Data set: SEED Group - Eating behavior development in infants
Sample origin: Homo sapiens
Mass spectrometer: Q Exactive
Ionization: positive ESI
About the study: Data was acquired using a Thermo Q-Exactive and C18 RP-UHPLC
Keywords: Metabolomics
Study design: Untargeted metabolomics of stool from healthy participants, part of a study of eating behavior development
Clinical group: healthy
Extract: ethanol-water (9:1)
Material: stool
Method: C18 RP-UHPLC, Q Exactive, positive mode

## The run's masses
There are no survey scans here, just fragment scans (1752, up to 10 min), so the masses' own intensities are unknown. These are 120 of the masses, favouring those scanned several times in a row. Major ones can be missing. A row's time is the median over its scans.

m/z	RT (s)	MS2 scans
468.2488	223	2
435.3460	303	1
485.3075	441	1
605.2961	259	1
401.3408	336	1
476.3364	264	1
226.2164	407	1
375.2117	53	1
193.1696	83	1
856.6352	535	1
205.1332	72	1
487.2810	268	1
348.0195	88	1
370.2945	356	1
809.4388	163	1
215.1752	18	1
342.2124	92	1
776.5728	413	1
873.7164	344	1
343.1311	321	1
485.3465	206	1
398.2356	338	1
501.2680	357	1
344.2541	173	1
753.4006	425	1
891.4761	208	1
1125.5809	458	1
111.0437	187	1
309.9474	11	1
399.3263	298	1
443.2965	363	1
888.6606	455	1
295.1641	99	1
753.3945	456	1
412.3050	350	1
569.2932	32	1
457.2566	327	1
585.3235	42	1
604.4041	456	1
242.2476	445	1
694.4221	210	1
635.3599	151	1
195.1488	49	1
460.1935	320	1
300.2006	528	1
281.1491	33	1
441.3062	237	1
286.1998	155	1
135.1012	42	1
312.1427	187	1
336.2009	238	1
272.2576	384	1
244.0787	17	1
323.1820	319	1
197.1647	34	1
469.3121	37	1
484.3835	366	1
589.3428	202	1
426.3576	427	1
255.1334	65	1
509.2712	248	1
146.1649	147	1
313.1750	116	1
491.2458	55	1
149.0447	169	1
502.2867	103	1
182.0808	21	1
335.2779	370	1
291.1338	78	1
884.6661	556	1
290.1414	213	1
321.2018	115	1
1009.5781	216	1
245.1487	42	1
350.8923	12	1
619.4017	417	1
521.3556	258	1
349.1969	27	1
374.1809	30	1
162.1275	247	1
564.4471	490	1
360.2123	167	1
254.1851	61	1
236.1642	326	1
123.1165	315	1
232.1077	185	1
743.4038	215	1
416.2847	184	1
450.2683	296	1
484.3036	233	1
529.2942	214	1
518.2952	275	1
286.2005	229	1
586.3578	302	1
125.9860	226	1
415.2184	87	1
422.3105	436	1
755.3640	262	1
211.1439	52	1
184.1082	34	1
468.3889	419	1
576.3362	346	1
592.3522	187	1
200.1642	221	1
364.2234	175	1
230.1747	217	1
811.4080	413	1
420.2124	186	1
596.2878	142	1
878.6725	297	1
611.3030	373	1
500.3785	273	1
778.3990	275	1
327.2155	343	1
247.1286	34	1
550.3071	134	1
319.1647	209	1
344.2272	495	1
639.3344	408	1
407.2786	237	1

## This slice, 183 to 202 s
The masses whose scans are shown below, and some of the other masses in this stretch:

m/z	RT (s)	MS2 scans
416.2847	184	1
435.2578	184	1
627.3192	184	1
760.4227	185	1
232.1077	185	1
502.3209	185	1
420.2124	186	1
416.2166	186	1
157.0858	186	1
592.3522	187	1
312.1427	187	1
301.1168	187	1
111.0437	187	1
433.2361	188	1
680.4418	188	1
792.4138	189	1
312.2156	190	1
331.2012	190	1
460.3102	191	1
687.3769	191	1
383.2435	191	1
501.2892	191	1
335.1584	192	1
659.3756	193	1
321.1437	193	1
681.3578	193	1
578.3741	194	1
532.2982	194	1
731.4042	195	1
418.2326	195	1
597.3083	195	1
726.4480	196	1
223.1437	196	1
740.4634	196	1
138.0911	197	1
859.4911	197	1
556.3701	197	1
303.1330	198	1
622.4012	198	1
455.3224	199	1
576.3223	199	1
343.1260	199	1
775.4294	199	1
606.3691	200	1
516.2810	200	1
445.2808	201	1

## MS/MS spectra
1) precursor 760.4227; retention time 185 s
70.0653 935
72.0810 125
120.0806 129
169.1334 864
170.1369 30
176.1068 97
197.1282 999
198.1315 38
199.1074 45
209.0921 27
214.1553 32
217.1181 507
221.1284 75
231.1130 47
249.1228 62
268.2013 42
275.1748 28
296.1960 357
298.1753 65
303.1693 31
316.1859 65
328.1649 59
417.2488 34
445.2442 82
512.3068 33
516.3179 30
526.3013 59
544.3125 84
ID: By mass alone: 169.1334 C9H17N2O+, 120.0806 C8H10N+, 72.0810 C4H10N+, 70.0653 C4H8N+. Often a marker: 70.0653 (proline immonium); isomers are possible.

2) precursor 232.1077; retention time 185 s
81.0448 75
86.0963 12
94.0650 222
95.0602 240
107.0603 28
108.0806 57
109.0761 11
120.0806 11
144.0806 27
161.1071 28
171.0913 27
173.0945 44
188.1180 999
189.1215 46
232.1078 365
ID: Composition C12H14N3O2+; not identified further. Confidence 0.98.
Peaks: 232.1078 = precursor | 188.1180 = C11H14N3+ loss of CO2 | 108.0806 = C7H10N+ loss of C5H4N2O2 | 95.0602 = C5H7N2+ loss of C7H7NO2 | 94.0650 = C6H8N+ loss of C6H6N2O2 | 81.0448 = C4H5N2+ loss of C8H9NO2

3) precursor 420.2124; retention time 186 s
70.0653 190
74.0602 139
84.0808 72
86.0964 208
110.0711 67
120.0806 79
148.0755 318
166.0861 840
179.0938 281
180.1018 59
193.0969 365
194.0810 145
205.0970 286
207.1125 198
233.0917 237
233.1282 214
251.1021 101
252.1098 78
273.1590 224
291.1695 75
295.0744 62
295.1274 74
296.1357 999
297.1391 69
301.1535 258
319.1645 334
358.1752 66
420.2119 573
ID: Tentative composition C21H30N3O6+. This ion alone may not settle the call. Confidence 0.57.
Peaks: 420.2119 = precursor | 358.1752 = C19H24N3O4+ loss of C2H6O2 | 319.1645 = C17H23N2O4+ loss of C4H7NO2 | 301.1535 = C17H21N2O3+ loss of C4H9NO3 | 296.1357 = C14H20N2O5+• | 295.1274 = C14H19N2O5+ loss of C7H11NO | 291.1695 = C16H23N2O3+ loss of C5H7NO3 | 273.1590 = C16H21N2O2+ loss of C5H9NO4 | 251.1021 = C12H15N2O4+ loss of C9H15NO2 | 233.1282 = C13H17N2O2+ loss of C8H13NO4 | 233.0917 = C12H13N2O3+ loss of C9H17NO3 | 207.1125 = C11H15N2O2+ | 205.0970 = C11H13N2O2+ | 194.0810 = C10H12NO3+ | 193.0969 = C10H13N2O2+ | 180.1018 = C10H14NO2+ | 179.0938 = C10H13NO2+• | 166.0861 = C9H12NO2+ | 148.0755 = C9H10NO+ | 120.0806 = C8H10N+ | 110.0711 = C5H8N3+ | 86.0964 = C5H12N+ | 84.0808 = C5H10N+ | 74.0602 = C3H8NO+ | 70.0653 = C4H8N+

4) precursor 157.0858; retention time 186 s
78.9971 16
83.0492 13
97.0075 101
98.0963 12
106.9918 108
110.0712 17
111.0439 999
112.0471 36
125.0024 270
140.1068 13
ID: C8H13O3+; most likely C8H12O3 as [M+H]+. No structure assigned. Confidence 0.73.
Peaks: 111.0439 = C6H7O2+ loss of C2H6O

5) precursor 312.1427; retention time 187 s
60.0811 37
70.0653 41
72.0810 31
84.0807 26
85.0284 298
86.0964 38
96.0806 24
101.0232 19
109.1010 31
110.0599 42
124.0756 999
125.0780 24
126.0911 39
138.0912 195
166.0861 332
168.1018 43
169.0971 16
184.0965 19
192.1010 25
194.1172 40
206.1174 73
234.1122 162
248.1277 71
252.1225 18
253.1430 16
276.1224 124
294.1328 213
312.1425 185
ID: Composition C15H22NO6+; not identified further. Confidence 0.99.
Peaks: 312.1425 = precursor | 294.1328 = C15H20NO5+ loss of H2O | 276.1224 = C15H18NO4+ loss of 2 H2O | 248.1277 = C14H18NO3+ loss of CH2O2 + H2O | 234.1122 = C13H16NO3+ loss of C2H6O3 | 206.1174 = C12H16NO2+ loss of C3H6O4 | 168.1018 = C9H14NO2+ loss of C6H8O4 | 166.0861 = C9H12NO2+ loss of C6H10O4 | 138.0912 = C8H12NO+ loss of C7H10O5 | 124.0756 = C7H10NO+ loss of C8H12O5 | 110.0599 = C6H8NO+ | 85.0284 = C4H5O2+ | 70.0653 = C4H8N+

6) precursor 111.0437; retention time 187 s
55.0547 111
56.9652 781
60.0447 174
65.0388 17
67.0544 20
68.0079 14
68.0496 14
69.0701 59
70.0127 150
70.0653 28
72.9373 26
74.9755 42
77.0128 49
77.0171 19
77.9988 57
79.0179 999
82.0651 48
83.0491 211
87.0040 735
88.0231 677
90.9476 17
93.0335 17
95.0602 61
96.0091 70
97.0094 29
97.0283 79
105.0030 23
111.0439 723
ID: Composition C6H7O2+; not identified further. This ion alone may not settle the call. Some main peaks are unassigned, so the spectrum may be mixed.

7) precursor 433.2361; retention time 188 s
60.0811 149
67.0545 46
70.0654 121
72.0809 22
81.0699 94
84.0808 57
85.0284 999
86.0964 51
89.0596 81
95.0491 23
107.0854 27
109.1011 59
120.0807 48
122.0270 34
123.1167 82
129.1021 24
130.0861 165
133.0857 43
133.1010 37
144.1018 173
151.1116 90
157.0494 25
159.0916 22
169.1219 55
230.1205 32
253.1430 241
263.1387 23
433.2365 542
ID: C20H37N2O6S+; most likely C20H36N2O6S as [M+H]+. No structure assigned. Confidence 0.91.
Possible structures for C20H36N2O6S [M+H]+ (probability): CCCCCC=CC(CC(=O)OC(CC(=O)[O-])C[N+](C)(C)C)SCC(N)C(=O)O (in silico) (0.14) | CCCCCC=CC(CC(=O)OC(CCC(=O)[O-])[N+](C)(C)C)SCC(N)C(=O)O (in silico) (0.03) | none of these (0.83)
Peaks: 433.2365 = precursor | 253.1430 = C14H21O4+ loss of C6H16N2O2S | 169.1219 = C10H17O2+ | 151.1116 = C10H15O+ | 144.1018 = C7H14NO2+ | 133.0857 = C6H13O3+ | 130.0861 = C6H12NO2+ | 123.1167 = C9H15+ | 120.0807 = C8H10N+ | 109.1011 = C8H13+ | 89.0596 = C4H9O2+ | 86.0964 = C5H12N+ | 85.0284 = C4H5O2+ | 84.0808 = C5H10N+ | 81.0699 = C6H9+ | 70.0654 = C4H8N+ | 67.0545 = C5H7+ | 60.0811 = C3H10N+

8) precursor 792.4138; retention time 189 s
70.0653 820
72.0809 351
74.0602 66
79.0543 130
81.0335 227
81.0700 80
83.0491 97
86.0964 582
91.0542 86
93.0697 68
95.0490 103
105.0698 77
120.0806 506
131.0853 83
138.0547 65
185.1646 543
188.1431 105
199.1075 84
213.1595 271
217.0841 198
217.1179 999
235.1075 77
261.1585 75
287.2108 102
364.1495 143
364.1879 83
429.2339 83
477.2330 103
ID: By mass alone: 138.0547 C7H8NO2+, 131.0853 C10H11+, 120.0806 C8H10N+, 105.0698 C8H9+, 95.0490 C6H7O+, 93.0697 C7H9+, 91.0542 C7H7+, 86.0964 C5H12N+, 83.0491 C5H7O+, 81.0700 C6H9+, 81.0335 C5H5O+, 79.0543 C6H7+, 74.0602 C3H8NO+, 72.0809 C4H10N+, 70.0653 C4H8N+. Often a marker: 120.0806 (phenylalanine immonium), 86.0964 (leucine or isoleucine immonium), 70.0653 (proline immonium); isomers are possible.

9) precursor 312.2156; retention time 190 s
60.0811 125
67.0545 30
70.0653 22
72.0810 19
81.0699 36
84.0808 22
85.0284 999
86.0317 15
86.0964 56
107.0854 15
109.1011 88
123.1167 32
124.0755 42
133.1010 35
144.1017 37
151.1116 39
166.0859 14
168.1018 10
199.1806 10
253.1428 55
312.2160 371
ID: [M+H]+ of CAR 10:2, C17H29NO4 (rule-based lipid annotation).
Peaks: 312.2160 = precursor | 253.1428 = C14H21O4+ loss of C3H9N | 124.0755 = C7H10NO+ loss of C10H20O3 | 109.1011 = C8H13+ | 86.0964 = C5H12N+ | 85.0284 = C4H5O2+ | 60.0811 = C3H10N+

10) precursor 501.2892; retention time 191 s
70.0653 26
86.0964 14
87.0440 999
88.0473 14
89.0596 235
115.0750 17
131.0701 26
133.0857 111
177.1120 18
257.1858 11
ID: Composition C22H45O12+; not identified further. Confidence 0.95.
Peaks: 133.0857 = C6H13O3+ | 89.0596 = C4H9O2+ | 87.0440 = C4H7O2+

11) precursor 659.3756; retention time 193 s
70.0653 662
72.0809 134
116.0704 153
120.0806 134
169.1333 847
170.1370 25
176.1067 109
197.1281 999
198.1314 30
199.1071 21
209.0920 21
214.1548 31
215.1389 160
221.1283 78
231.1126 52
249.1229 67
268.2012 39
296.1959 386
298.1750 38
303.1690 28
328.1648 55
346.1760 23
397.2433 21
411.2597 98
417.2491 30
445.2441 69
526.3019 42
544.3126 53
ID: C33H51N6O8+; most likely C33H50N6O8 as [M+H]+. No structure assigned. Confidence 1.00. Likely class: Polypeptides.
Peaks: 544.3126 = C28H42N5O6+ loss of C5H9NO2 | 526.3019 = C28H40N5O5+ loss of C5H11NO3 | 445.2441 = C23H33N4O5+ | 411.2597 = C20H35N4O5+ | 328.1648 = C18H22N3O3+ | 296.1959 = C15H26N3O3+ | 249.1229 = C13H17N2O3+ | 231.1126 = C13H15N2O2+ | 221.1283 = C12H17N2O2+ | 215.1389 = C10H19N2O3+ | 197.1281 = C10H17N2O2+ | 176.1067 = C11H14NO+ | 169.1333 = C9H17N2O+ | 120.0806 = C8H10N+ | 116.0704 = C5H10NO2+ | 72.0809 = C4H10N+ | 70.0653 = C4H8N+

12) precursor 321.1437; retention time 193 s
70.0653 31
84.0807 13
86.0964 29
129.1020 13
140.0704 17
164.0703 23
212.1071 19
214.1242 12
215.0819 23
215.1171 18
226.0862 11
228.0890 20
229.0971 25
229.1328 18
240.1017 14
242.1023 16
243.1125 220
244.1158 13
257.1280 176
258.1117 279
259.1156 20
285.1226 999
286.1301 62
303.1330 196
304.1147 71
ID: C16H21N2O5+; most likely C16H20N2O5 as [M+H]+. No structure assigned. Confidence 0.90.
Peaks: 303.1330 = C16H19N2O4+ loss of H2O | 285.1226 = C16H17N2O3+ loss of 2 H2O | 258.1117 = C15H16NO3+ loss of CH5NO2 | 257.1280 = C15H17N2O2+ loss of CH2O2 + H2O | 243.1125 = C14H15N2O2+ loss of C2H6O3

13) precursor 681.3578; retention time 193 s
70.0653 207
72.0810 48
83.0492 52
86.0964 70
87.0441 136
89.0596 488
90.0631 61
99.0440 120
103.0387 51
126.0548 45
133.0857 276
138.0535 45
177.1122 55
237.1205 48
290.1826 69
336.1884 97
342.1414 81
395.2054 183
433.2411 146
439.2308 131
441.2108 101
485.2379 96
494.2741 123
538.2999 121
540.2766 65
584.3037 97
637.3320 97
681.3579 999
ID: Elutes with scan 11, and the two masses fit one molecule, C33H50N6O8, as [M+H]+ there and [M+Na]+ here. The ion is then C33H50N6NaO8+.
Peaks: 681.3579 = precursor | 584.3037 = C28H43N5NaO7+ loss of C5H7NO | 540.2766 = C26H39N5NaO6+ loss of C7H11NO2 | 237.1205 = C10H18N2NaO3+ | 126.0548 = C6H8NO2+ | 103.0387 = C4H7O3+ | 99.0440 = C5H7O2+ | 87.0441 = C4H7O2+ | 86.0964 = C5H12N+ | 83.0492 = C5H7O+ | 72.0810 = C4H10N+ | 70.0653 = C4H8N+

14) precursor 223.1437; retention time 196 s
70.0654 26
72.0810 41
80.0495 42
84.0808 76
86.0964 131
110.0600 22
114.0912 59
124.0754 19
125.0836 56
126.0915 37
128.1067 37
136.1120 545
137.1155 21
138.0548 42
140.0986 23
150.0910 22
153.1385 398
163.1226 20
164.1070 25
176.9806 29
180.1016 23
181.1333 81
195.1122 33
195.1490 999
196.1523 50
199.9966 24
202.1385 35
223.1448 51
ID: Composition C12H19N2O2+; not identified further. Confidence 1.00. Likely class: Organooxygen compounds.
Peaks: 223.1448 = precursor | 195.1490 = C11H19N2O+ loss of CO | 181.1333 = C10H17N2O+ loss of C2H2O | 153.1385 = C9H17N2+ loss of C3H2O2 | 138.0548 = C7H8NO2+ loss of C5H11N | 136.1120 = C9H14N+ loss of C3H5NO2 | 114.0912 = C6H12NO+ loss of C6H7NO | 86.0964 = C5H12N+ loss of C7H7NO2 | 84.0808 = C5H10N+ loss of C7H9NO2 | 80.0495 = C5H6N+ loss of C7H13NO2 | 72.0810 = C4H10N+ loss of C8H9NO2

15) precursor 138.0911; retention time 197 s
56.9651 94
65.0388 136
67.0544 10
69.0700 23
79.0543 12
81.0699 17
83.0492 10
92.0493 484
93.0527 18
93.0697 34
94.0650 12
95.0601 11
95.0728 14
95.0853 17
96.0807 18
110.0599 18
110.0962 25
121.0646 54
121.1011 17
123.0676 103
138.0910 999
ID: C8H12NO+; most likely C8H11NO as [M+H]+. No structure assigned. Confidence 0.91.
Peaks: 138.0910 = precursor | 123.0676 = C7H9NO+• | 121.0646 = C8H9O+ loss of NH3 | 110.0962 = C7H12N+ loss of CO | 93.0697 = C7H9+ loss of CH3NO | 92.0493 = C6H6N+ loss of C2H6O | 69.0700 = C5H9+ loss of C3H3NO | 65.0388 = C5H5+ loss of C3H7NO

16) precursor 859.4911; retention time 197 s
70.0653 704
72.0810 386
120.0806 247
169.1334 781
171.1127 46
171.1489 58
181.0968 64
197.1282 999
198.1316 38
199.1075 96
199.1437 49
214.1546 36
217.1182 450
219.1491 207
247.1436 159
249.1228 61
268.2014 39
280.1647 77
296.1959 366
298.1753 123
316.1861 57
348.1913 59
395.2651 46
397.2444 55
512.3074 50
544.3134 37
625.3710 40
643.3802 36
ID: By mass alone: 171.1489 C9H19N2O+, 169.1334 C9H17N2O+, 120.0806 C8H10N+, 72.0810 C4H10N+, 70.0653 C4H8N+. Often a marker: 120.0806 (phenylalanine immonium), 70.0653 (proline immonium); isomers are possible.

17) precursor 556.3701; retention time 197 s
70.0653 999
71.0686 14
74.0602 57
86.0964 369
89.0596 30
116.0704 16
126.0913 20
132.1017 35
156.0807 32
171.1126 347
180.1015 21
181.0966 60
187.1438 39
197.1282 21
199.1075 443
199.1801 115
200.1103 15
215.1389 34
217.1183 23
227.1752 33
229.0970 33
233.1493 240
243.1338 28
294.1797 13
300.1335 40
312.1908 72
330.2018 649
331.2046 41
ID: C27H50N5O7+; most likely C27H49N5O7 as [M+H]+. No structure assigned. Confidence 0.99. Likely class: Polypeptides.
Peaks: 330.2018 = C15H28N3O5+ | 312.1908 = C15H26N3O4+ | 300.1335 = C16H18N3O3+ | 233.1493 = C10H21N2O4+ | 199.1801 = C11H23N2O+ | 199.1075 = C9H15N2O3+ | 181.0966 = C9H13N2O2+ | 171.1126 = C8H15N2O2+ | 86.0964 = C5H12N+ | 74.0602 = C3H8NO+ | 70.0653 = C4H8N+

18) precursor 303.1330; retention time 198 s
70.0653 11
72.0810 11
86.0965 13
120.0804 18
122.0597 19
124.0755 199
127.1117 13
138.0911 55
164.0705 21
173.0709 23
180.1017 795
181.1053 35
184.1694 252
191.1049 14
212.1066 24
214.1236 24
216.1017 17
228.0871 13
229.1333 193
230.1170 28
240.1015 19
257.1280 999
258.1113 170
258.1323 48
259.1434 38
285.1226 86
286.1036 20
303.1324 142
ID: Composition C16H19N2O4+; not identified further. Confidence 0.99.
Peaks: 303.1324 = precursor | 285.1226 = C16H17N2O3+ loss of H2O | 258.1113 = C15H16NO3+ loss of CH3NO | 257.1280 = C15H17N2O2+ loss of CH2O2 | 229.1333 = C14H17N2O+ loss of C2H2O3 | 180.1017 = C10H14NO2+ loss of C6H5NO2 | 138.0911 = C8H12NO+ loss of C8H7NO3 | 124.0755 = C7H10NO+ loss of C9H9NO3

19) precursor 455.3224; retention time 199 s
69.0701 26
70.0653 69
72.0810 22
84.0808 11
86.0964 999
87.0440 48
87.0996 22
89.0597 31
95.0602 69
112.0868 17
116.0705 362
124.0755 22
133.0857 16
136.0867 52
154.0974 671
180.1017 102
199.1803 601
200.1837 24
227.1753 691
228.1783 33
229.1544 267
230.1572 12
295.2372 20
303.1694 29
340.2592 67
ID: C23H43N4O5+; most likely C23H42N4O5 as [M+H]+. No structure assigned. Confidence 0.96.
Peaks: 340.2592 = C18H34N3O3+ loss of C5H9NO2 | 229.1544 = C11H21N2O3+ | 227.1753 = C12H23N2O2+ | 199.1803 = C11H23N2O+ | 180.1017 = C10H14NO2+ | 154.0974 = C7H12N3O+ | 136.0867 = C7H10N3+ | 116.0705 = C5H10NO2+ | 95.0602 = C5H7N2+ | 87.0440 = C4H7O2+ | 86.0964 = C5H12N+ | 70.0653 = C4H8N+

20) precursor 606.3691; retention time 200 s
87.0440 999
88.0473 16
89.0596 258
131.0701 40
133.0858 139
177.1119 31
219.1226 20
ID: C26H56NO14+; most likely C26H52O14 as [M+NH4]+. No structure assigned. Confidence 1.00.
Possible structures for C26H52O14 [M+NH4]+ (probability): CC(=O)OCCOCCOCCOCCOCCOCCOCCOCCOCCOCCOCCOCCO (in silico) (0.23) | none of these (0.77)
Peaks: 133.0858 = C6H13O3+ | 89.0596 = C4H9O2+ | 87.0440 = C4H7O2+

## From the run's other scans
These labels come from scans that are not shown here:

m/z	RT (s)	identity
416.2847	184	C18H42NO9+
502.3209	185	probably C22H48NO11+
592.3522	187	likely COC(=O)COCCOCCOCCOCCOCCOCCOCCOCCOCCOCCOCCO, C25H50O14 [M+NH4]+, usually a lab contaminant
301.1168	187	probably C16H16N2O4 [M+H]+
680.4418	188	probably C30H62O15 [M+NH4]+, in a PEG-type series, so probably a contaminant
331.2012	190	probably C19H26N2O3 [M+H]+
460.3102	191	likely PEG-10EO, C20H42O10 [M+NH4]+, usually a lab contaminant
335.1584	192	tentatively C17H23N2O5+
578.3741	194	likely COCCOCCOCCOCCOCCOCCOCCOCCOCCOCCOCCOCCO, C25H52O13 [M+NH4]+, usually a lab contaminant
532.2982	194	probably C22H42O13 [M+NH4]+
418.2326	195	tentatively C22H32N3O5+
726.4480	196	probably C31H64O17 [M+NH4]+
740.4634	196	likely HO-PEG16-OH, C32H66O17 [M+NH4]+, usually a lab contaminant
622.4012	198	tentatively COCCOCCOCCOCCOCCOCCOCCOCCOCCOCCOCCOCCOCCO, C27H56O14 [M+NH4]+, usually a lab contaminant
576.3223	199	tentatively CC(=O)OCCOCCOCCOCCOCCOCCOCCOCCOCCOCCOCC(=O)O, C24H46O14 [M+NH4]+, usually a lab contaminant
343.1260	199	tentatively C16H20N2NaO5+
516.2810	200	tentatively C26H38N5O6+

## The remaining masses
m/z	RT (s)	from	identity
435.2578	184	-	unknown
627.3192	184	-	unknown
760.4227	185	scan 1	unknown
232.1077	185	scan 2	C12H14N3O2+
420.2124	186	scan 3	tentatively C21H30N3O6+
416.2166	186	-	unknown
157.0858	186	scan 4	probably C8H12O3 [M+H]+
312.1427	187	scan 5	C15H22NO6+
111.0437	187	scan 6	probably C6H7O2+ (the spectrum may be mixed)
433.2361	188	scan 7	probably C20H36N2O6S [M+H]+
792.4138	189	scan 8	unknown
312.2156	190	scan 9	CAR 10:2, C17H29NO4 [M+H]+
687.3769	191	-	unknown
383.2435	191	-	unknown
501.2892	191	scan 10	C22H45O12+
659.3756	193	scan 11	probably C33H50N6O8 [M+H]+
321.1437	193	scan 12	probably C16H20N2O5 [M+H]+
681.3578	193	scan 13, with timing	probably [M+Na]+ of the molecule that gives 659.3756 (C33H50N6O8)
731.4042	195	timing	probably [M+Na]+ of the molecule that gives 726.4480 (C31H64O17)
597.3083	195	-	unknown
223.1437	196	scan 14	C12H19N2O2+
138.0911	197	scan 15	probably C8H11NO [M+H]+
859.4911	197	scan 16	unknown
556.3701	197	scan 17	probably C27H49N5O7 [M+H]+
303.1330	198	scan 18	C16H19N2O4+
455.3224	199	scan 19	probably C23H42N4O5 [M+H]+
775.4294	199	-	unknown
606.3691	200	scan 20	probably C26H52O14 [M+NH4]+
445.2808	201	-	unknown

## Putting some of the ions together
- At 193 s, 2 masses probably come from one molecule, C33H50N6O8: 659.3756 [M+H]+ and 681.3578 [M+Na]+.
- At 196 s, 2 masses probably come from one molecule, C31H64O17: 726.4480 [M+NH4]+ and 731.4042 [M+Na]+.